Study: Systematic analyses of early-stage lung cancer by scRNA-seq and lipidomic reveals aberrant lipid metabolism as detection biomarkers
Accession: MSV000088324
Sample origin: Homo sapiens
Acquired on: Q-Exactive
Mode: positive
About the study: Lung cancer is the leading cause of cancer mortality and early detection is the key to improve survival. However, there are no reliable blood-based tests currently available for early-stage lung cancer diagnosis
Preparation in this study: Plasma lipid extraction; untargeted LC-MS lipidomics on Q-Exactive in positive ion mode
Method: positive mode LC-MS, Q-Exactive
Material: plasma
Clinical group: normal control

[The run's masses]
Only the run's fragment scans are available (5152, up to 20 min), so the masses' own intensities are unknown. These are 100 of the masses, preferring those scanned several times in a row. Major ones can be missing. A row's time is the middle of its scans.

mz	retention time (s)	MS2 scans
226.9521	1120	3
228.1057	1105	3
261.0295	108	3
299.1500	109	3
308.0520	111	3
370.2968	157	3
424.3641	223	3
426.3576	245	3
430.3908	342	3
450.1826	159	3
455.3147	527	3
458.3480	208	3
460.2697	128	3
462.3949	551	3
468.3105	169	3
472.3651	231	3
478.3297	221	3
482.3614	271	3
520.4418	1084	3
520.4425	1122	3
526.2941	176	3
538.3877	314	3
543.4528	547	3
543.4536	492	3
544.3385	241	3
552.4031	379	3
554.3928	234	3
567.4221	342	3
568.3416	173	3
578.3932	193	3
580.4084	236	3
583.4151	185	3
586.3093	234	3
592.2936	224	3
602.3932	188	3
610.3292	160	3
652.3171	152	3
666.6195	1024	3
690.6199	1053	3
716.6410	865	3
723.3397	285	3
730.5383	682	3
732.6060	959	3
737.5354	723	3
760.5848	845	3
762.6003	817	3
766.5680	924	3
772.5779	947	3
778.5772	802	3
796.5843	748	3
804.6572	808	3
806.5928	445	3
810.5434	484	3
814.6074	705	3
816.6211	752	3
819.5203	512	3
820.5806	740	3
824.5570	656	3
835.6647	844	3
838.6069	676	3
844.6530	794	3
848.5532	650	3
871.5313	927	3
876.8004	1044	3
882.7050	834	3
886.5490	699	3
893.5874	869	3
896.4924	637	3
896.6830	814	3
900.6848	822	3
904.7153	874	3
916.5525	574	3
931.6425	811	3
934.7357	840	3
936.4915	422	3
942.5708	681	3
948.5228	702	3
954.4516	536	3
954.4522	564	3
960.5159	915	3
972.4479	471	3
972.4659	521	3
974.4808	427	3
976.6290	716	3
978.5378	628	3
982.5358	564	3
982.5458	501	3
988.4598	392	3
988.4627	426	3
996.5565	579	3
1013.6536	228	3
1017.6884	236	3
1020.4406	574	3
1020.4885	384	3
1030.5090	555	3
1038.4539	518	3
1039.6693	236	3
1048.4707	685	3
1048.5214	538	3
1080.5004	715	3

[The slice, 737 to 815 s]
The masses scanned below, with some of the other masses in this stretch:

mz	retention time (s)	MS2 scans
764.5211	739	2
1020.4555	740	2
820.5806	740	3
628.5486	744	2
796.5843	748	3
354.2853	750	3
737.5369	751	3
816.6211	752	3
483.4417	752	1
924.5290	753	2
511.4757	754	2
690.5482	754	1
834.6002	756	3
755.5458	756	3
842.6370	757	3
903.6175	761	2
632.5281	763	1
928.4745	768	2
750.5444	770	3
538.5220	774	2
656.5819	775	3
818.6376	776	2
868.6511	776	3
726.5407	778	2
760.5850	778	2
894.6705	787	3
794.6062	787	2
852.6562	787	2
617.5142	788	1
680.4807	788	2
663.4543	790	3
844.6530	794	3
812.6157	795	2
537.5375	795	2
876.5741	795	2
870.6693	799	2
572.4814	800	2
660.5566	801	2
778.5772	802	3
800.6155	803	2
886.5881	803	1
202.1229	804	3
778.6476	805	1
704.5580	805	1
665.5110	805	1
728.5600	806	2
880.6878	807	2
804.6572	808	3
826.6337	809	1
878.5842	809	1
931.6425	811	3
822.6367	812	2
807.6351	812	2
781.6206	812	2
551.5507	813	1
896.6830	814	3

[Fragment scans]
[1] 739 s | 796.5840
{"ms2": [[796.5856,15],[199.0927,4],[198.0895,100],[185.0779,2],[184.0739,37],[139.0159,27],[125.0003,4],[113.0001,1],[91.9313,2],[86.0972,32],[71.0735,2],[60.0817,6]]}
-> Ion C45H83NO8P+, likely [M+H]+ of C45H82NO8P; structure open. Likely class: Glycerophospholipids.
Structure candidates for C45H83NO8P [M]+, most likely first:
CCCCCC=CCC=CCC=CCC=CCCCC(=O)OC(COC(=O)CCCCCCCCCCCCCCC)COP(=O)(OC)OCC[N+](C)(C)C (in silico), p=0.06
CCCCCC=CCC=CCCCCCCCC(=O)OCC(COP(=O)(OC)OCC[N+](C)(C)C)OC(=O)CCCCCCCC=CCC=CCCCCC (in silico), p=0.06
something else, p=0.88
Annotated peaks:
796.5856 precursor
198.0895 C6H17NO4P+
139.0159 C3H8O4P+
86.0972 C5H12N+
60.0817 C3H10N+

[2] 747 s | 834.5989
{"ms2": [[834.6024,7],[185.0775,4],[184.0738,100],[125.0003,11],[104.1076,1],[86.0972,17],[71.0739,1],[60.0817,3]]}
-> [M+H]+ of PC 40:6, C48H84NO8P (rule-based lipid annotation).
Annotated peaks:
834.6024 precursor
125.0003 C2H6O4P+
86.0972 C5H12N+

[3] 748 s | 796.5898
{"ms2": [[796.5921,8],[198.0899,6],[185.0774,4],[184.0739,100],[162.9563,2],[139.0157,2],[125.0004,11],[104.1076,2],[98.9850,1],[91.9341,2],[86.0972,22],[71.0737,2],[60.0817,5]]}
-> Precursor ion composition C45H83NO8P+; no structure assigned.
Annotated peaks:
796.5921 precursor
198.0899 C6H17NO4P+
125.0004 C2H6O4P+
86.0972 C5H12N+
60.0817 C3H10N+

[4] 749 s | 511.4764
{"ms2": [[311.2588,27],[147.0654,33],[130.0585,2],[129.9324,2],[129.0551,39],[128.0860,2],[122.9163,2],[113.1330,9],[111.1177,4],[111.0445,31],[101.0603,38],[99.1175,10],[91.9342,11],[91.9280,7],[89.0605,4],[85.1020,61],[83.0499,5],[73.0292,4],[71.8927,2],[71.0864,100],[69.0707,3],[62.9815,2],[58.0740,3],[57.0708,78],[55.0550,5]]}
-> The ion is C32H63O4+.
Annotated peaks:
311.2588 C19H35O3+
147.0654 C6H11O4+
129.0551 C6H9O3+
113.1330 C8H17+
111.0445 C6H7O2+
101.0603 C5H9O2+
99.1175 C7H15+
85.1020 C6H13+
83.0499 C5H7O+
71.0864 C5H11+
57.0708 C4H9+
55.0550 C4H7+

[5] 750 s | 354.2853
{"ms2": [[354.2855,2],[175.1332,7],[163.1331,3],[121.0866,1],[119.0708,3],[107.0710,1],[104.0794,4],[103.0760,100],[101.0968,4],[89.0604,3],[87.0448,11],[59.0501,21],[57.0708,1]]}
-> Ion C17H40NO6+, likely [M+NH4]+ of C17H36O6; structure open. Likely class: Organooxygen compounds.
Structure candidates for C17H36O6 [M+NH4]+, most likely first:
CCCCOCCOCCOCOCCOCCOCCCC, p=0.42
something else, p=0.58
Annotated peaks:
354.2855 precursor
175.1332 C9H19O3+
103.0760 C5H11O2+
87.0448 C4H7O2+
59.0501 C3H7O+

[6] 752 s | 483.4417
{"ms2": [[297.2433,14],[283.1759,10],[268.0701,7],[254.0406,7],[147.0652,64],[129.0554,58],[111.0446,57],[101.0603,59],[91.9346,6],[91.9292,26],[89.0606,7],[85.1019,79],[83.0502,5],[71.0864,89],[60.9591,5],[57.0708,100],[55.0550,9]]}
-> Ion C30H59O4+, likely [M+H]+ of C30H58O4; structure open. Likely class: Fatty Acyls.
Structure candidates for C30H58O4 [M+H]+, most likely first:
bis(10-methylundecyl) hexanedioate, CC(C)CCCCCCCCCOC(=O)CCCCC(=O)OCCCCCCCCCC(C)C, p=0.24
didodecyl hexanedioate, CCCCCCCCCCCCOC(=O)CCCCC(=O)OCCCCCCCCCCCC, p=0.09
bis(2-ethyldecyl) hexanedioate, CCCCCCCCC(CC)COC(=O)CCCCC(=O)OCC(CC)CCCCCCCC, p=0.05
bis(2-butyloctyl) hexanedioate, CCCCCCC(CCCC)COC(=O)CCCCC(=O)OCC(CCCC)CCCCCC, p=0.04
something else, p=0.58
Annotated peaks:
297.2433 C18H33O3+
147.0652 C6H11O4+
129.0554 C6H9O3+
111.0446 C6H7O2+
101.0603 C5H9O2+
85.1019 C6H13+
83.0502 C5H7O+
71.0864 C5H11+
57.0708 C4H9+
55.0550 C4H7+

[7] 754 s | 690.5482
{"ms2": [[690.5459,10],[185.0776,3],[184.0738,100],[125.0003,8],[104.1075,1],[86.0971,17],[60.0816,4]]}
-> [M+H]+ of PC O-30:1, C38H76NO7P.
Annotated peaks:
690.5459 precursor
125.0003 C2H6O4P+
86.0971 C5H12N+

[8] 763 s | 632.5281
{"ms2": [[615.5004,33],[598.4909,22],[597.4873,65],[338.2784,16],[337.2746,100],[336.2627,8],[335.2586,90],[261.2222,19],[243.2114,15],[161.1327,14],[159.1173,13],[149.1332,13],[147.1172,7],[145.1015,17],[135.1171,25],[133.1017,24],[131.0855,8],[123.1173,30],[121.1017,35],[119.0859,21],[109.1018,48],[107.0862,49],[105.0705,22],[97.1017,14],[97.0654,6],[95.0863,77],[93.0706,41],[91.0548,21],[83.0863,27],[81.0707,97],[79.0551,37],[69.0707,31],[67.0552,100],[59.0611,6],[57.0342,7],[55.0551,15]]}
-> The ion is C39H70NO5+. Likely class: Glycerolipids.
Annotated peaks:
615.5004 C39H67O5+
597.4873 C39H65O4+
337.2746 C21H37O3+
335.2586 C21H35O3+
261.2222 C18H29O+
243.2114 C18H27+
161.1327 C12H17+
159.1173 C12H15+
149.1332 C11H17+
147.1172 C11H15+
145.1015 C11H13+
135.1171 C10H15+
133.1017 C10H13+
131.0855 C10H11+
123.1173 C9H15+
121.1017 C9H13+
119.0859 C9H11+
109.1018 C8H13+
107.0862 C8H11+
105.0705 C8H9+
97.1017 C7H13+
97.0654 C6H9O+
95.0863 C7H11+
93.0706 C7H9+
91.0548 C7H7+
83.0863 C6H11+
81.0707 C6H9+
79.0551 C6H7+
69.0707 C5H9+
67.0552 C5H7+
57.0342 C3H5O+
55.0551 C4H7+

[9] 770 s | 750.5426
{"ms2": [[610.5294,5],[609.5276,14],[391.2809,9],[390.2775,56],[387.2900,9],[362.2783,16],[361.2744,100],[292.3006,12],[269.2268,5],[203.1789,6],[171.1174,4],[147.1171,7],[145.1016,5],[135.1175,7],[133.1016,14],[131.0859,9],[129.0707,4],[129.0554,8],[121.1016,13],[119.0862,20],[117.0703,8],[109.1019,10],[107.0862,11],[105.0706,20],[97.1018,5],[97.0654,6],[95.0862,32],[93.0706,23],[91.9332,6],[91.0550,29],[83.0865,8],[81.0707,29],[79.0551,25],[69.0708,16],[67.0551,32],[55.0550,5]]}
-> [M+H]+ of PE O-38:6, C43H76NO7P.
Annotated peaks:
609.5276 C41H69O3+
390.2775 C20H41NO4P+
387.2900 C25H39O3+
361.2744 C23H37O3+
292.3006 C20H38N+
269.2268 C20H29+
203.1789 C15H23+
171.1174 C13H15+
147.1171 C11H15+
145.1016 C11H13+
135.1175 C10H15+
133.1016 C10H13+
131.0859 C10H11+
129.0707 C10H9+
129.0554 C6H9O3+
121.1016 C9H13+
119.0862 C9H11+
117.0703 C9H9+
109.1019 C8H13+
107.0862 C8H11+
105.0706 C8H9+
97.1018 C7H13+
97.0654 C6H9O+
95.0862 C7H11+
93.0706 C7H9+
91.0550 C7H7+
83.0865 C6H11+
81.0707 C6H9+
79.0551 C6H7+
69.0708 C5H9+
67.0551 C5H7+
55.0550 C4H7+

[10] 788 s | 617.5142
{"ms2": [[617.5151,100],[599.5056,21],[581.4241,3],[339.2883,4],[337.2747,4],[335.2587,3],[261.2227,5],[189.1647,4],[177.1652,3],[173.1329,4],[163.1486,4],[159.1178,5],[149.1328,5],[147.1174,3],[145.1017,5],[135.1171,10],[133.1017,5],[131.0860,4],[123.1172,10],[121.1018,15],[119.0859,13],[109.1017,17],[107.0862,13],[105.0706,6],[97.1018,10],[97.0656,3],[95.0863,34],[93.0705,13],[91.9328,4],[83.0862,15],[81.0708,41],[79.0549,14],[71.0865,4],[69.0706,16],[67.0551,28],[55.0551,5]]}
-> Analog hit: DG 36:6 | [M+H]+ | delta +4.0313 | +H4. Likely C39H68O5, observed as [M+H]+. Probably four more hydrogens; the site is not known. The scaffold is a hypothesis.
Annotated peaks:
617.5151 precursor
335.2587 C21H35O3+
261.2227 C18H29O+
189.1647 C14H21+
177.1652 C13H21+
173.1329 C13H17+
163.1486 C12H19+
159.1178 C12H15+
149.1328 C11H17+
147.1174 C11H15+
145.1017 C11H13+
135.1171 C10H15+
133.1017 C10H13+
131.0860 C10H11+
123.1172 C9H15+
121.1018 C9H13+
119.0859 C9H11+
109.1017 C8H13+
107.0862 C8H11+
105.0706 C8H9+
97.1018 C7H13+
95.0863 C7H11+
93.0705 C7H9+
83.0862 C6H11+
81.0708 C6H9+
79.0549 C6H7+
71.0865 C5H11+
69.0706 C5H9+
67.0551 C5H7+
55.0551 C4H7+

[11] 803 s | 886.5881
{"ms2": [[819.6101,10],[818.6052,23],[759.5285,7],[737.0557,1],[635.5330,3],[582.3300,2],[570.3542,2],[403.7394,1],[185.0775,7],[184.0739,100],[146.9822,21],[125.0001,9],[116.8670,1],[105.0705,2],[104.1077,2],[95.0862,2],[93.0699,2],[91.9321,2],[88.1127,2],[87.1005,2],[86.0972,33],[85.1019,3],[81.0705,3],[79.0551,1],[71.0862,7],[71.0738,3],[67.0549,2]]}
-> Ion formula probably C49H86NNaO9P+. This ion alone may not settle the call.
Annotated peaks:
146.9822 C2H5NaO4P+
86.0972 C5H12N+
71.0862 C5H11+

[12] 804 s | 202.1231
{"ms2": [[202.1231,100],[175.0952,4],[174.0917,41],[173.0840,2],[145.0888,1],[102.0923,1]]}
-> Tentatively 6-ethoxy-2,4-dimethylquinoline, CCOc1ccc2nc(C)cc(C)c2c1 (C13H15NO, [M+H]+). Likely class: Quinolines and derivatives.
Structure candidates for C13H15NO [M+H]+, most likely first:
6-ethoxy-2,4-dimethylquinoline, CCOc1ccc2nc(C)cc(C)c2c1, p=0.67
something else, p=0.33
Annotated peaks:
202.1231 precursor
174.0917 C11H12NO+

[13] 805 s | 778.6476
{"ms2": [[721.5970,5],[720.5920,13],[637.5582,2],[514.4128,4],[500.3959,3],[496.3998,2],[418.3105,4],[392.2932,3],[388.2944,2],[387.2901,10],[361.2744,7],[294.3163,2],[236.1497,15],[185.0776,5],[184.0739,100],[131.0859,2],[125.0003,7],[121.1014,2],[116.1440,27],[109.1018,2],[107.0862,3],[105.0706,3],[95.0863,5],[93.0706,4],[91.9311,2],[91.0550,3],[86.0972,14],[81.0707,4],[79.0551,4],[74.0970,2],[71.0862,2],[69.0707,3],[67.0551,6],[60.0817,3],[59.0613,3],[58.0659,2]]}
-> Low-mass fragments fit 116.1440 C7H18N+, 95.0863 C7H11+, 86.0972 C5H12N+, 67.0551 C5H7+. Formula: undetermined. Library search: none.

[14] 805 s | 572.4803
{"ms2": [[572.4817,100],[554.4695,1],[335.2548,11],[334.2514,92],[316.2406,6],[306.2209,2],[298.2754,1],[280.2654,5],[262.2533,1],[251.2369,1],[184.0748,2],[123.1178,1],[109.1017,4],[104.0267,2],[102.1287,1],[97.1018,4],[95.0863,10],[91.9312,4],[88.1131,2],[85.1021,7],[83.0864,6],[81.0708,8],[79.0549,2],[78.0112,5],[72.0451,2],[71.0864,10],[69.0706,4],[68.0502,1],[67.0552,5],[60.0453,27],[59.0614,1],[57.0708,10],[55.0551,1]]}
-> Low-mass fragments fit 95.0863 C7H11+, 85.1021 C6H13+, 83.0864 C6H11+, 81.0708 C6H9+, 71.0864 C5H11+, 67.0552 C5H7+, 60.0453 C2H6NO+, 57.0708 C4H9+. Tentative formulas, best first: C33H67NO4P+ 0.37; C35H62N3O3+ 0.10. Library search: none.

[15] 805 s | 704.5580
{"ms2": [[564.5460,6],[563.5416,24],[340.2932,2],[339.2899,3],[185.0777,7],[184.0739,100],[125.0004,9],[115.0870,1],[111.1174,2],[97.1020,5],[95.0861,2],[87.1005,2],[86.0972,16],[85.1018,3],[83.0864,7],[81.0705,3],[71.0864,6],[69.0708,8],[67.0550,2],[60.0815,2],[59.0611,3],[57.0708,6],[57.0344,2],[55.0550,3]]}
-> The ion is C39H79NO7P+. Likely class: Glycerophospholipids. This scan alone may not settle the call.
Annotated peaks:
563.5416 C37H71O3+
125.0004 C2H6O4P+
97.1020 C7H13+
86.0972 C5H12N+
83.0864 C6H11+
71.0864 C5H11+
69.0708 C5H9+
57.0708 C4H9+

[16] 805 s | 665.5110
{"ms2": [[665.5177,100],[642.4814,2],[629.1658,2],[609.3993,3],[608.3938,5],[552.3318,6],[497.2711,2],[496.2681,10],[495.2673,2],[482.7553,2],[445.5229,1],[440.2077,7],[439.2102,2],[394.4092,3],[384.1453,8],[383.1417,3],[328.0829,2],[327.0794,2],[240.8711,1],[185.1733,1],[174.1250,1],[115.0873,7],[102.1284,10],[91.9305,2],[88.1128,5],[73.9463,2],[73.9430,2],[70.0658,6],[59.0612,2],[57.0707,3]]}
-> Low-mass fragments fit 115.0873 C5H11N2O+, 102.1284 C6H16N+, 88.1128 C5H14N+, 70.0658 C4H8N+, 59.0612 C2H7N2+, 57.0707 C4H9+. Possible markers: 70.0658 (proline immonium). Formula: undetermined. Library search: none.

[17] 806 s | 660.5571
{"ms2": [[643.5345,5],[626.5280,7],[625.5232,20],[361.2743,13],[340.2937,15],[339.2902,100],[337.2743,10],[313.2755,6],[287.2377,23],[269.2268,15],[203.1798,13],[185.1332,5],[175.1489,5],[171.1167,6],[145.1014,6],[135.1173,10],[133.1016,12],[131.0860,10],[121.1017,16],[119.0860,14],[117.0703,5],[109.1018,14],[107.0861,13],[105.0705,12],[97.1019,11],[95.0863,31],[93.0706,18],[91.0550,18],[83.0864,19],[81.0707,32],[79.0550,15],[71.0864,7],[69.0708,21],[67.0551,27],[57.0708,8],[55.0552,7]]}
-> The fragments point to diacylglycerol: DG 18:1_20:4, C41H70O5, [M+NH4]+.
Annotated peaks:
643.5345 C41H71O5+
625.5232 C41H69O4+
361.2743 C23H37O3+
339.2902 C21H39O3+
337.2743 C21H37O3+
313.2755 C19H37O3+
287.2377 C20H31O+
269.2268 C20H29+
203.1798 C15H23+
185.1332 C14H17+
175.1489 C13H19+
171.1167 C13H15+
145.1014 C11H13+
135.1173 C10H15+
133.1016 C10H13+
131.0860 C10H11+
121.1017 C9H13+
119.0860 C9H11+
117.0703 C9H9+
109.1018 C8H13+
107.0861 C8H11+
105.0705 C8H9+
97.1019 C7H13+
95.0863 C7H11+
93.0706 C7H9+
91.0550 C7H7+
83.0864 C6H11+
81.0707 C6H9+
79.0550 C6H7+
71.0864 C5H11+
69.0708 C5H9+
67.0551 C5H7+
57.0708 C4H9+
55.0552 C4H7+

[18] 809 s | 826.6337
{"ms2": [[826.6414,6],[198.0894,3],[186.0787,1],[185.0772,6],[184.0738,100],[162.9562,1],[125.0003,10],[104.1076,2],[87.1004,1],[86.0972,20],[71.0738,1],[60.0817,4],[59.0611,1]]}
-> Ion formula probably C47H89NO8P+.
Annotated peaks:
826.6414 precursor
125.0003 C2H6O4P+
86.0972 C5H12N+

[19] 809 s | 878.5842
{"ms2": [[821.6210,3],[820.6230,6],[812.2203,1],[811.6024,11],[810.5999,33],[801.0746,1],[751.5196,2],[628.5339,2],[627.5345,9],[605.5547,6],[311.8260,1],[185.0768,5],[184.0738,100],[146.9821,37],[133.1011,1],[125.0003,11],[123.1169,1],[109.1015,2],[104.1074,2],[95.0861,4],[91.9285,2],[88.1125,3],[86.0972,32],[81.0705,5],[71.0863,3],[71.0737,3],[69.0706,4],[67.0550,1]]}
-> Ion formula probably C47H86NNaO10P+. This ion alone may not settle the call.
Annotated peaks:
146.9821 C2H5NaO4P+
95.0861 C7H11+
86.0972 C5H12N+
81.0705 C6H9+

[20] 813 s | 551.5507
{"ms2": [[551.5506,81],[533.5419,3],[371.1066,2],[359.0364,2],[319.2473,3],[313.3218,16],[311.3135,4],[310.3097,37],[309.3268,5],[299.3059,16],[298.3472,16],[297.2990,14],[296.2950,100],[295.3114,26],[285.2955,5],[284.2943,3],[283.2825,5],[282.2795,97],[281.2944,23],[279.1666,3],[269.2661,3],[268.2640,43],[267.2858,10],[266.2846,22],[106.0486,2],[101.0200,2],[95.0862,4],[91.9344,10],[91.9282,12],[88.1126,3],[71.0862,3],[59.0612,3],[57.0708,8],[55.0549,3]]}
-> Tentatively N-[2-(hexadecanoylamino)ethyl]heptadecanamide, CCCCCCCCCCCCCCCCC(=O)NCCNC(=O)CCCCCCCCCCCCCCC or a related isomer (C35H70N2O2, [M+H]+).
Annotated peaks:
551.5506 precursor
313.3218 C19H41N2O+
310.3097 C20H40NO+
309.3268 C20H41N2+
299.3059 C18H39N2O+
298.3472 C20H44N+
296.2950 C19H38NO+
295.3114 C19H39N2+
282.2795 C18H36NO+
281.2944 C18H37N2+
268.2640 C17H34NO+
266.2846 C18H36N+
57.0708 C4H9+

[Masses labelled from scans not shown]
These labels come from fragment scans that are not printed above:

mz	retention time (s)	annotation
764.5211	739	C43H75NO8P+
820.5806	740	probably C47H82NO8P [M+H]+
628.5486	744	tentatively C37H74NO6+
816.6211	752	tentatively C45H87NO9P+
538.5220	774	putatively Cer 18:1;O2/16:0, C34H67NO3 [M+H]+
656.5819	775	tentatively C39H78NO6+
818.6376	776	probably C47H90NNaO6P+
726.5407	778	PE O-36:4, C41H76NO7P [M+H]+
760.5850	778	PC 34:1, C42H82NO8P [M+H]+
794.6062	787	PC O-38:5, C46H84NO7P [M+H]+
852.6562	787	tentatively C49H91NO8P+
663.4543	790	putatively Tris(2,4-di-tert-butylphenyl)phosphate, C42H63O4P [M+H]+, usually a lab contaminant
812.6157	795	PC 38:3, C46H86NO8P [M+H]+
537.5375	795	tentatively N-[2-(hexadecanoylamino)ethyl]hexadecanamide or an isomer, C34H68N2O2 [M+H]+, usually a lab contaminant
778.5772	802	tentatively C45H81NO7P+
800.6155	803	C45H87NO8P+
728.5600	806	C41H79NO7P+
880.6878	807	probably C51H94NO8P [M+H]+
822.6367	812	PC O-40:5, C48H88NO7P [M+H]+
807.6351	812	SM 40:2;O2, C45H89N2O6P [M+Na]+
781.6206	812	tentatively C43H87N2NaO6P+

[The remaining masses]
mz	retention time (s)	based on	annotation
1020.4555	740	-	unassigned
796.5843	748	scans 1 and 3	probably C45H82NO8P [M+H]+
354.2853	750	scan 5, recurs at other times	probably C17H36O6 [M+NH4]+ (perhaps background, or a peak's tail)
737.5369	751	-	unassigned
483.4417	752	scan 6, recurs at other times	probably C30H58O4 [M+H]+ (perhaps background, or a peak's tail)
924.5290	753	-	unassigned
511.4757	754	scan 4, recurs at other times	C32H63O4+ (perhaps background, or a peak's tail)
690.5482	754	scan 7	PC O-30:1, C38H76NO7P [M+H]+
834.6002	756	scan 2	PC 40:6, C48H84NO8P [M+H]+
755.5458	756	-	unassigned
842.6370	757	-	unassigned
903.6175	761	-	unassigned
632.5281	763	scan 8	C39H70NO5+
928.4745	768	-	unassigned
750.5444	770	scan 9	PE O-38:6, C43H76NO7P [M+H]+
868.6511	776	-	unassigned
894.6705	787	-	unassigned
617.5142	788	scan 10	probably C39H68O5 [M+H]+
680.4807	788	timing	probably [M+NH4]+ of the molecule that gives 663.4543 (putatively Tris(2,4-di-tert-butylphenyl)phosphate), usually a lab contaminant
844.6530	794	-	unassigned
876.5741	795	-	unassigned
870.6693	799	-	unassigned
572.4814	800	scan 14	unassigned
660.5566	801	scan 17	DG 18:1_20:4, C41H70O5 [M+NH4]+
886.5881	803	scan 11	tentatively C49H86NNaO9P+
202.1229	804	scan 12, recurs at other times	tentatively 6-ethoxy-2,4-dimethylquinoline, C13H15NO [M+H]+ (perhaps background, or a peak's tail)
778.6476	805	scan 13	unassigned
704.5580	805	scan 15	probably C39H79NO7P+
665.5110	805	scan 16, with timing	probably [M+Na]+ of the molecule that gives 660.5566 (DG 18:1_20:4)
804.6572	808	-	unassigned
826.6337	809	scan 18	tentatively C47H89NO8P+
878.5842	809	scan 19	tentatively C47H86NNaO10P+
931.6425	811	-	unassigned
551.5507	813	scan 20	tentatively N-[2-(hexadecanoylamino)ethyl]heptadecanamide or an isomer, C35H70N2O2 [M+H]+, usually a lab contaminant
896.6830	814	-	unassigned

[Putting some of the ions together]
- At 790 s, 2 masses probably come from one molecule, putatively Tris(2,4-di-tert-butylphenyl)phosphate (C42H63O4P), usually a lab contaminant: 663.4543 [M+H]+ and 680.4807 [M+NH4]+.
- At 801 s, 2 masses probably come from one molecule, DG 18:1_20:4 (C41H70O5): 660.5566 [M+NH4]+ and 665.5110 [M+Na]+.